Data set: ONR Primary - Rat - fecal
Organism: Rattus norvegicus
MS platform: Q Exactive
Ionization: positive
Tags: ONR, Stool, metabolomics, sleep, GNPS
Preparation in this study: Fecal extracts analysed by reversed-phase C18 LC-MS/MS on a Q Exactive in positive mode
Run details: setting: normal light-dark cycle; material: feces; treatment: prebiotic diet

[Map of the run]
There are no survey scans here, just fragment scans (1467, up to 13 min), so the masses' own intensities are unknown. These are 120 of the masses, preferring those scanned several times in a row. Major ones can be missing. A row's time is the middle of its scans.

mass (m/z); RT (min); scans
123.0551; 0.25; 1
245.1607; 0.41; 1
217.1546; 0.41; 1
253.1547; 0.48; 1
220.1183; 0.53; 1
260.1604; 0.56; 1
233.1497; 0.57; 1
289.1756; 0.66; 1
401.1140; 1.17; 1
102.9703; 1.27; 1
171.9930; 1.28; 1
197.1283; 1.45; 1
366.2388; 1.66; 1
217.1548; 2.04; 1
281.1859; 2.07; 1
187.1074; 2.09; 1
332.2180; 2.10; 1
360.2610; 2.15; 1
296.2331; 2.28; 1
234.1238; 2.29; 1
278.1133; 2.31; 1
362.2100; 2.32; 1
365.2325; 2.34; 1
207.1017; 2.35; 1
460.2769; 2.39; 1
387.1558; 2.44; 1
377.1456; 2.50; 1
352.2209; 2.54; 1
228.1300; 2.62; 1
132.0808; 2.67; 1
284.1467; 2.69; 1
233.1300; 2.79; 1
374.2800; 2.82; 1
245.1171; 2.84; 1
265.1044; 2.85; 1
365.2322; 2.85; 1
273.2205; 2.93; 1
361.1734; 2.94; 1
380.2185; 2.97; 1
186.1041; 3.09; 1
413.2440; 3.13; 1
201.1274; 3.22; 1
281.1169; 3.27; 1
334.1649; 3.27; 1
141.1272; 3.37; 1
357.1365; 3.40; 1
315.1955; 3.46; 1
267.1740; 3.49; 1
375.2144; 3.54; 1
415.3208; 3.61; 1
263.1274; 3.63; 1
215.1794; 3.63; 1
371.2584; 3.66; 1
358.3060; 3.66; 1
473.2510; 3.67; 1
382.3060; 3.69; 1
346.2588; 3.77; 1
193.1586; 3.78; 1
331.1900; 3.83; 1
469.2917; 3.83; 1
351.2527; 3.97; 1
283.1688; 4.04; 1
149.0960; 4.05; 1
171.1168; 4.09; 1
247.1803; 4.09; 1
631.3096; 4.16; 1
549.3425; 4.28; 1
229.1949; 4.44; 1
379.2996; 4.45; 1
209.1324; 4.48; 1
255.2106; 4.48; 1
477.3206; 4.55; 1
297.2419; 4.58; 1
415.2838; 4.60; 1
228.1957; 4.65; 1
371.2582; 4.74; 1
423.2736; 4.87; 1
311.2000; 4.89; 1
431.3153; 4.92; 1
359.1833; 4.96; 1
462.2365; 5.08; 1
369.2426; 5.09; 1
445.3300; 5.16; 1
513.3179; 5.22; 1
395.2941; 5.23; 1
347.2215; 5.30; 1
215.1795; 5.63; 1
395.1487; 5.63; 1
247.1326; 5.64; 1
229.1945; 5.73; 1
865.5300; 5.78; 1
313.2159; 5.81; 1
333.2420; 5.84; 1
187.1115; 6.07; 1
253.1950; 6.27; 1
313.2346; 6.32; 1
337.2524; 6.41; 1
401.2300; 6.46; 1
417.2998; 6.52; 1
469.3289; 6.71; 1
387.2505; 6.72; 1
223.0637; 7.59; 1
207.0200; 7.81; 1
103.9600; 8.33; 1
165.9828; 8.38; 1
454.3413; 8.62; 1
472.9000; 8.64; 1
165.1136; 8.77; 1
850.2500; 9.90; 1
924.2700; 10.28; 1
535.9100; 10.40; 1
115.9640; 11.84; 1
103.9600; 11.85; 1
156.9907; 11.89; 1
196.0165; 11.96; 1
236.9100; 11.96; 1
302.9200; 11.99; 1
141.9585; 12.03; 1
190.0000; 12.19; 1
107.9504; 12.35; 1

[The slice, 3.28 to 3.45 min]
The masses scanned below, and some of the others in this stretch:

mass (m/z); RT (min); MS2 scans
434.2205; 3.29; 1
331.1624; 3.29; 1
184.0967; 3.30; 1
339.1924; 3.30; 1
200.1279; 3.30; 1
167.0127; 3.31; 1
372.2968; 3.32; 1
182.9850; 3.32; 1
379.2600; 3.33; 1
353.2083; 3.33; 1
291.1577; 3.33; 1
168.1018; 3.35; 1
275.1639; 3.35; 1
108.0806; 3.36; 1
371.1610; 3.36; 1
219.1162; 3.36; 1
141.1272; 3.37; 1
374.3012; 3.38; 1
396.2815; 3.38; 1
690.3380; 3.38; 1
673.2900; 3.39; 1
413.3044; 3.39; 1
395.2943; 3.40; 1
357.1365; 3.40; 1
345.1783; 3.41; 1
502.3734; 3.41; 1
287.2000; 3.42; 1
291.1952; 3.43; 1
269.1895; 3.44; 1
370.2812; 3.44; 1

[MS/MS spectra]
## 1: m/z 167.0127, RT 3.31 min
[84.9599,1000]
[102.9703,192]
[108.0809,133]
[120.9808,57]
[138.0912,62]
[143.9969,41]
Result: Likely inorganic or metal-containing ion.

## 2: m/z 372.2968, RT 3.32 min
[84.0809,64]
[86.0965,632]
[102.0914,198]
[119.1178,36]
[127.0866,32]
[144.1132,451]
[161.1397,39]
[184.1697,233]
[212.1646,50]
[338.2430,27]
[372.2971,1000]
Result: Tentative formulas, best first: C18H38N5O3+, score 0.88. Top candidate: [M+H]+ of C18H37N5O3. If C18H38N5O3+: fragment formulas: 212.1646 C12H22NO2+, 184.1697 C11H22NO+, 161.1397 C6H17N4O+, 144.1132 C6H14N3O+, 127.0866 C6H11N2O+, 119.1178 C5H15N2O+, 102.0914 C5H12NO+, 86.0965 C5H12N+, 84.0809 C5H10N+.

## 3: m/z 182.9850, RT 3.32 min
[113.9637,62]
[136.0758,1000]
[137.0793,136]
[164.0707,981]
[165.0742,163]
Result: Likely iron adduct ion: FeC5H7N2O2+. This scan alone may not settle the call.

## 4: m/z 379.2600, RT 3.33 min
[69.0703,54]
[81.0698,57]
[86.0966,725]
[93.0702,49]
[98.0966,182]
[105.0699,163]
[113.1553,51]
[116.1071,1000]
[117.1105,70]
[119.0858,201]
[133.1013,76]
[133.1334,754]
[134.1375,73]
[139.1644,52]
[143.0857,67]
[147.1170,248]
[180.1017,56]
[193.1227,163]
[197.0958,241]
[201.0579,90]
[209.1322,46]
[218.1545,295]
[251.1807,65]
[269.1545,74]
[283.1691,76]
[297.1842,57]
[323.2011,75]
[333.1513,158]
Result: Low-mass fragments fit 147.1170 C11H15+, 143.0857 C11H11+, 133.1334 C6H17N2O+, 133.1013 C10H13+, 119.0858 C9H11+, 116.1071 C6H14NO+, 105.0699 C8H9+, 98.0966 C6H12N+, 86.0966 C5H12N+, 81.0698 C6H9+, 69.0703 C5H9+. Often a marker: 86.0966 (leucine or isoleucine immonium); isomers are possible. Tentative formulas, best first: C21H35N2O4+, score 0.21.

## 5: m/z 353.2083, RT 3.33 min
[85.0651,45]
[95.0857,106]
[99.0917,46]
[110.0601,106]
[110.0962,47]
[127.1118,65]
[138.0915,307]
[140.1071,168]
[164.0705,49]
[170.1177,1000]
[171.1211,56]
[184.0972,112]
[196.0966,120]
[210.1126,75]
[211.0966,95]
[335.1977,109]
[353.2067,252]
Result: Neutral losses: H2O to 335.1977. Tentative formulas, best first: C18H29N2O5+, score 0.66. Top candidate: [M+H]+ of C18H28N2O5. If C18H29N2O5+: peaks explained: 335.1977 C18H27N2O4+, 211.0966 C11H15O4+, 210.1126 C11H16NO3+, 196.0966 C10H14NO3+, 184.0972 C9H14NO3+, 170.1177 C9H16NO2+, 164.0705 C9H10NO2+, 140.1071 C8H14NO+, 138.0915 C8H12NO+, 127.1118 C8H15O+, 110.0962 C7H12N+, 110.0601 C6H8NO+, 99.0917 C5H11N2+, 95.0857 C7H11+, 85.0651 C5H9O+.

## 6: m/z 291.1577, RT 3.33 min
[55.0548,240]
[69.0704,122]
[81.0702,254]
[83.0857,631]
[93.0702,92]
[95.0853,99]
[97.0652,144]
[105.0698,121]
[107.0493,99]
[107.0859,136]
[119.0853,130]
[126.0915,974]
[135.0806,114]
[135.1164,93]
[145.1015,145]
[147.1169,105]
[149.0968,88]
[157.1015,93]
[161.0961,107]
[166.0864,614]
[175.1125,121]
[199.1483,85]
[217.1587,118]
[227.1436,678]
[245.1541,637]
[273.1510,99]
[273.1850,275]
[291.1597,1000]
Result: Ion formula probably C17H23O4+.
Peak assignments:
291.1597 C17H23O4+ (precursor)
245.1541 C16H21O2+ (CH2O2 lost)
227.1436 C16H19O+ (CH2O2 + H2O lost)
217.1587 C15H21O+ (C2H2O3 lost)
199.1483 C15H19+ (C2H4O4 lost)
175.1125 C12H15O+
161.0961 C11H13O+
157.1015 C12H13+
149.0968 C10H13O+
147.1169 C11H15+
145.1015 C11H13+
135.1164 C10H15+
135.0806 C9H11O+
119.0853 C9H11+
107.0859 C8H11+
107.0493 C7H7O+
105.0698 C8H9+
97.0652 C6H9O+
95.0853 C7H11+
93.0702 C7H9+
83.0857 C6H11+
81.0702 C6H9+
69.0704 C5H9+
55.0548 C4H7+

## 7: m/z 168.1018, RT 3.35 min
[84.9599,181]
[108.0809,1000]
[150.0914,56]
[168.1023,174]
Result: C9H14NO2+; most likely C9H13NO2 as [M+H]+. No structure assigned.
Peak assignments:
168.1023 C9H14NO2+ (precursor)
150.0914 C9H12NO+ (H2O lost)
108.0809 C7H10N+ (C2H4O2 lost)

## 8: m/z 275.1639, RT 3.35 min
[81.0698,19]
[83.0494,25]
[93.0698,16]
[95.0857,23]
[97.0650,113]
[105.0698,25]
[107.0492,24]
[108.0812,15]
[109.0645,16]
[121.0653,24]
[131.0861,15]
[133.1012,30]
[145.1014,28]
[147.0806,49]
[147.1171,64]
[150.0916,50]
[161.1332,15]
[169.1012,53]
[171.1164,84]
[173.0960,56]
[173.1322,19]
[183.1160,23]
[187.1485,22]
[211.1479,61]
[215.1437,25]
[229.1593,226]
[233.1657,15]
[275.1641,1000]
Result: Composition C17H23O3+; not identified further.
Peak assignments:
275.1641 C17H23O3+ (precursor)
229.1593 C16H21O+ (CH2O2 lost)
215.1437 C15H19O+ (C2H4O2 lost)
211.1479 C16H19+ (CH2O2 + H2O lost)
187.1485 C14H19+ (C3H4O3 lost)
183.1160 C14H15+ (C3H8O3 lost)
173.1322 C13H17+
173.0960 C12H13O+
171.1164 C13H15+
169.1012 C13H13+
161.1332 C12H17+
147.1171 C11H15+
147.0806 C10H11O+
145.1014 C11H13+
133.1012 C10H13+
131.0861 C10H11+
121.0653 C8H9O+
109.0645 C7H9O+
107.0492 C7H7O+
105.0698 C8H9+
97.0650 C6H9O+
95.0857 C7H11+
93.0698 C7H9+
83.0494 C5H7O+
81.0698 C6H9+

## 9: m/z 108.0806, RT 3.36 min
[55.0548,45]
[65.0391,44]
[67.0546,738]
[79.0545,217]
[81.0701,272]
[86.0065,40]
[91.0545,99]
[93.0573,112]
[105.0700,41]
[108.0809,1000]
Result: Composition C7H10N+; not identified further.
Peak assignments:
108.0809 C7H10N+ (precursor)
93.0573 C6H7N+•
91.0545 C7H7+ (NH3 lost)
81.0701 C6H9+ (HCN lost)
79.0545 C6H7+ (CH3N lost)
67.0546 C5H7+ (C2H3N lost)
65.0391 C5H5+ (C2H5N lost)
55.0548 C4H7+ (C3H3N lost)

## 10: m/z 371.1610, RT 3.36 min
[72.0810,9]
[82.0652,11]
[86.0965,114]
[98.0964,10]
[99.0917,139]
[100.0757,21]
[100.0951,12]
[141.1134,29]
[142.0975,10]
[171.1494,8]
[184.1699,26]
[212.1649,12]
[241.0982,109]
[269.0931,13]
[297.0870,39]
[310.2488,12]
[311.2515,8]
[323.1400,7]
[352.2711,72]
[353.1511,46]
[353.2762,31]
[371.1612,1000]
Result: Neutral losses: H2O to 353.1511. Low-mass fragments fit 171.1494 C9H19N2O+, 142.0975 C6H12N3O+, 141.1134 C6H13N4+, 100.0757 C5H10NO+, 99.0917 C5H11N2+, 98.0964 C6H12N+, 86.0965 C5H12N+, 82.0652 C5H8N+, 72.0810 C4H10N+. Often a marker: 86.0965 (leucine or isoleucine immonium); isomers are possible. Tentative formulas, best first: C20H23N2O5+, score 0.20.

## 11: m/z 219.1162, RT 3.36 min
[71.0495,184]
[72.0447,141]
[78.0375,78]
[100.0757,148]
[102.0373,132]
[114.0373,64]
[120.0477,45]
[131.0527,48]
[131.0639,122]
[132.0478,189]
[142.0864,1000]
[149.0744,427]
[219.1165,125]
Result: C9H19N2O2S+; most likely C9H18N2O2S as [M+H]+. No structure assigned. Likely class: Carboxylic acids and derivatives.
Peak assignments:
219.1165 C9H19N2O2S+ (precursor)
149.0744 C5H13N2OS+ (C4H6O lost)
142.0864 C7H12NO2+ (C2H7NS lost)
132.0478 C5H10NOS+ (C4H9NO lost)
131.0639 C5H11N2S+ (C4H8O2 lost)
131.0527 C6H11OS+ (C3H8N2O lost)
120.0477 C4H10NOS+ (C5H9NO lost)
114.0373 C5H8NS+
102.0373 C4H8NS+
100.0757 C5H10NO+
78.0375 C2H8NS+
72.0447 C3H6NO+
71.0495 C4H7O+
Ranked candidates for C9H18N2O2S [M+H]+:
CC(C)C(=O)NCCC(=O)NCCS (in silico) 0.16
N-[3-oxo-3-(2-sulfanylethylamino)propyl]butanamide, CCCC(=O)NCCC(=O)NCCS 0.08
none of these 0.76

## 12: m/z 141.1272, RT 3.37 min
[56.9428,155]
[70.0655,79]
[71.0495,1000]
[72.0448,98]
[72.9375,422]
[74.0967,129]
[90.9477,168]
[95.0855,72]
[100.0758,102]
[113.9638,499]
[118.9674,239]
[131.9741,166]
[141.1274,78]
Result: C9H17O+; most likely C9H16O as [M+H]+. No structure assigned. Some main peaks are unassigned, so the spectrum may be mixed.

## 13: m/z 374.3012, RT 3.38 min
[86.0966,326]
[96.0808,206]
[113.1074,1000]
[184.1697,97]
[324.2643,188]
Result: Low-mass fragments fit 113.1074 C6H13N2+, 96.0808 C6H10N+, 86.0966 C5H12N+. Often a marker: 86.0966 (leucine or isoleucine immonium); isomers are possible. Tentative formulas, best first: C19H40N3O4+, score 0.27.

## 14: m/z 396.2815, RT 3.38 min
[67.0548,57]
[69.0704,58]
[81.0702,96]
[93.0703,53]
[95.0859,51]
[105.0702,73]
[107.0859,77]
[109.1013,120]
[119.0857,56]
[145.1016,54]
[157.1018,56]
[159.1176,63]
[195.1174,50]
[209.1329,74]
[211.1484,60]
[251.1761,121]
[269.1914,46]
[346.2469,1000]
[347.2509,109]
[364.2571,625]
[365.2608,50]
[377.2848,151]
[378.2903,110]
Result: Neutral losses: CH4O to 364.2571. Low-mass fragments fit 159.1176 C12H15+, 157.1018 C12H13+, 145.1016 C11H13+, 119.0857 C9H11+, 109.1013 C8H13+, 107.0859 C8H11+, 105.0702 C8H9+, 95.0859 C7H11+, 93.0703 C7H9+, 81.0702 C6H9+, 69.0704 C5H9+, 67.0548 C5H7+.

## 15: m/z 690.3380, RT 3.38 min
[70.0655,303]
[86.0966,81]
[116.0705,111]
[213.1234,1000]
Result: Ion formula probably C30H52N5O11S+. This scan alone may not settle the call.
Peak assignments:
213.1234 C10H17N2O3+
116.0705 C5H10NO2+
86.0966 C5H12N+
70.0655 C4H8N+

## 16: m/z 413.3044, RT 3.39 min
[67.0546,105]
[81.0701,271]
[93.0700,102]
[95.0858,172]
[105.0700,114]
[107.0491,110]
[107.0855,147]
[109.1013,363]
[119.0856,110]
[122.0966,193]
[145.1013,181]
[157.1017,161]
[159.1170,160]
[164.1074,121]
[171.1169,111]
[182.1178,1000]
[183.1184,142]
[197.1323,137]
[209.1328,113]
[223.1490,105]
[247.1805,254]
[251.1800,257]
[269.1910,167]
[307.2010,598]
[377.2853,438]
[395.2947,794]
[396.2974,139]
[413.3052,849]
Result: C27H41O3+; most likely C27H44O5 as [M+H-2H2O]+. No structure assigned. Likely class: Steroids and steroid derivatives.
Peak assignments:
413.3052 C27H41O3+ (precursor)
395.2947 C27H39O2+ (H2O lost)
377.2853 C27H37O+ (2 H2O lost)
269.1910 C19H25O+
251.1800 C19H23+
223.1490 C17H19+
209.1328 C16H17+
197.1323 C15H17+
171.1169 C13H15+
159.1170 C12H15+
157.1017 C12H13+
145.1013 C11H13+
119.0856 C9H11+
109.1013 C8H13+
107.0855 C8H11+
107.0491 C7H7O+
105.0700 C8H9+
95.0858 C7H11+
93.0700 C7H9+
81.0701 C6H9+
67.0546 C5H7+

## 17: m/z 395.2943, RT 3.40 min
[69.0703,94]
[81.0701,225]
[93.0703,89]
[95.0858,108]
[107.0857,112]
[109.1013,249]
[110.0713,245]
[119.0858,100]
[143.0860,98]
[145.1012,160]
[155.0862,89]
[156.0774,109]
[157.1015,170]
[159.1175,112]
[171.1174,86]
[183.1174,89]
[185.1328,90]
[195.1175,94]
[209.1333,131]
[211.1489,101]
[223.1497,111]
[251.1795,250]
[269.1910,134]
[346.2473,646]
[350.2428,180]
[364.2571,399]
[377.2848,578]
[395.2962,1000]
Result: Ion formula probably C27H39O2+.
Peak assignments:
395.2962 C27H39O2+ (precursor)
377.2848 C27H37O+ (H2O lost)
269.1910 C19H25O+
251.1795 C19H23+
211.1489 C16H19+
209.1333 C16H17+
195.1175 C15H15+
185.1328 C14H17+
183.1174 C14H15+
171.1174 C13H15+
159.1175 C12H15+
157.1015 C12H13+
155.0862 C12H11+
145.1012 C11H13+
143.0860 C11H11+
119.0858 C9H11+
109.1013 C8H13+
107.0857 C8H11+
95.0858 C7H11+
93.0703 C7H9+
81.0701 C6H9+
69.0703 C5H9+
Ranked candidates:
Calcipotriol, C=C1C(=CC=C2CCCC3(C)C2CCC3C(C)C=CC(O)C2CC2)CC(O)CC1O as [M+H-H2O]+ 0.34
C=C1C(=CC=C2CCCC3(C)C2CCC3C(C)C=CCC(C)(O)CO)CC(O)CC1O as [M+H-2H2O]+ 0.07
C=C1C(=CC=C2CCCC3(C)C(C(C)CC=CC(C)(C)O)=CCC23)CC(O)CC1O as [M+H-H2O]+ 0.03
none of these 0.56

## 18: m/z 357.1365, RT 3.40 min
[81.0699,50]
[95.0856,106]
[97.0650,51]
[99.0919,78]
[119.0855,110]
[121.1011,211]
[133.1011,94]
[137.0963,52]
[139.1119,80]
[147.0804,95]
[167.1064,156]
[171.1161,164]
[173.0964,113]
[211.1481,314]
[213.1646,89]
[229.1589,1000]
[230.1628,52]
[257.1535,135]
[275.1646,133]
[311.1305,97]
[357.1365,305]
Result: C17H25O6S+; most likely C17H24O6S as [M+H]+. No structure assigned.
Peak assignments:
357.1365 C17H25O6S+ (precursor)
311.1305 C16H23O4S+ (CH2O2 lost)
275.1646 C17H23O3+ (H2O3S lost)
257.1535 C17H21O2+
229.1589 C16H21O+
213.1646 C16H21+
211.1481 C16H19+
173.0964 C12H13O+
171.1161 C13H15+
167.1064 C10H15O2+
147.0804 C10H11O+
139.1119 C9H15O+
137.0963 C9H13O+
133.1011 C10H13+
121.1011 C9H13+
119.0855 C9H11+
97.0650 C6H9O+
95.0856 C7H11+
81.0699 C6H9+

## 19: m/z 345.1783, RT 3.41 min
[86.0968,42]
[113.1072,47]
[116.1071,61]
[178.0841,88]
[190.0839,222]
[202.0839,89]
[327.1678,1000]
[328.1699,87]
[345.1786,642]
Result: Neutral losses: H2O to 327.1678. Low-mass fragments fit 116.1071 C6H14NO+. Tentative formulas, best first: C17H26N2NaO4+, score 0.29.

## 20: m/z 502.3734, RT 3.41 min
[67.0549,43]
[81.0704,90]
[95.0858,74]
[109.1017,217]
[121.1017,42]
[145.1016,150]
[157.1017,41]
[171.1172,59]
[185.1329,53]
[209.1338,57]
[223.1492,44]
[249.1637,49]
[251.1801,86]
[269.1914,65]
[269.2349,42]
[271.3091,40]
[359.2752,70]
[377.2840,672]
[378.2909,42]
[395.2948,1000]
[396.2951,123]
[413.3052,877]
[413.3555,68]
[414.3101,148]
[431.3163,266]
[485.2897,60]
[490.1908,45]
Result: C27H52NO7+; most likely C27H48O7 as [M+NH4]+. No structure assigned.

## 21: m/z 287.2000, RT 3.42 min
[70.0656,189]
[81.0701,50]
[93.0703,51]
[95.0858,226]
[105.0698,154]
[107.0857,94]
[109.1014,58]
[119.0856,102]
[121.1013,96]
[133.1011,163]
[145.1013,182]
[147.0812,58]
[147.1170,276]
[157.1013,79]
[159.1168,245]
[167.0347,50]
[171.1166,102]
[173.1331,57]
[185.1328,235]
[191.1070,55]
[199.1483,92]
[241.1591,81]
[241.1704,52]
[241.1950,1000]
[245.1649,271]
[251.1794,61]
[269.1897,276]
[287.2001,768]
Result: Neutral losses: H2O to 269.1897, CH2O2 to 241.1950. Low-mass fragments fit 173.1331 C13H17+, 171.1166 C13H15+, 159.1168 C12H15+, 157.1013 C12H13+, 147.1170 C11H15+, 145.1013 C11H13+, 133.1011 C10H13+, 121.1013 C9H13+, 119.0856 C9H11+, 109.1014 C8H13+, 107.0857 C8H11+, 105.0698 C8H9+, 95.0858 C7H11+, 93.0703 C7H9+, 81.0701 C6H9+, 70.0656 C4H8N+. Often a marker: 70.0656 (proline immonium); isomers are possible.

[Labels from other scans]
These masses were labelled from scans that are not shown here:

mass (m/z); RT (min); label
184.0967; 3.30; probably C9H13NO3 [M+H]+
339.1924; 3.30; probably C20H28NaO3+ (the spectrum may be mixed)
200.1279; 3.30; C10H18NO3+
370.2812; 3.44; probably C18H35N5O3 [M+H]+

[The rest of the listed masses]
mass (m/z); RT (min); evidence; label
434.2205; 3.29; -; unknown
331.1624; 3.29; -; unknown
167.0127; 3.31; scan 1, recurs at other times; probably an inorganic or metal-containing ion (perhaps background, or a peak's tail)
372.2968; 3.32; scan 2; unknown
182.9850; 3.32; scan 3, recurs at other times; probably an iron adduct ion (perhaps background, or a peak's tail)
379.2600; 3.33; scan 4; unknown
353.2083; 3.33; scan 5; unknown
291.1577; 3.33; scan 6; tentatively C17H23O4+
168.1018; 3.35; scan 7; probably C9H13NO2 [M+H]+
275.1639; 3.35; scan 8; C17H23O3+
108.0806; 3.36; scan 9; C7H10N+
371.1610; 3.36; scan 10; unknown
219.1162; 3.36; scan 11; probably C9H18N2O2S [M+H]+
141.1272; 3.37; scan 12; probably C9H16O [M+H]+ (the spectrum may be mixed)
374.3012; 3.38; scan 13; unknown
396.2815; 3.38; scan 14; unknown
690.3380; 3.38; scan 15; tentatively C30H52N5O11S+
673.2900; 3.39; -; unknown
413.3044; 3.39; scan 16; probably C27H44O5 [M+H-2H2O]+
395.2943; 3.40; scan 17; tentatively C27H39O2+
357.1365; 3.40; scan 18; probably C17H24O6S [M+H]+
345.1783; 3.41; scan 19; unknown
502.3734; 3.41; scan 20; probably C27H48O7 [M+NH4]+
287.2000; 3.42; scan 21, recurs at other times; unknown (perhaps background, or a peak's tail)
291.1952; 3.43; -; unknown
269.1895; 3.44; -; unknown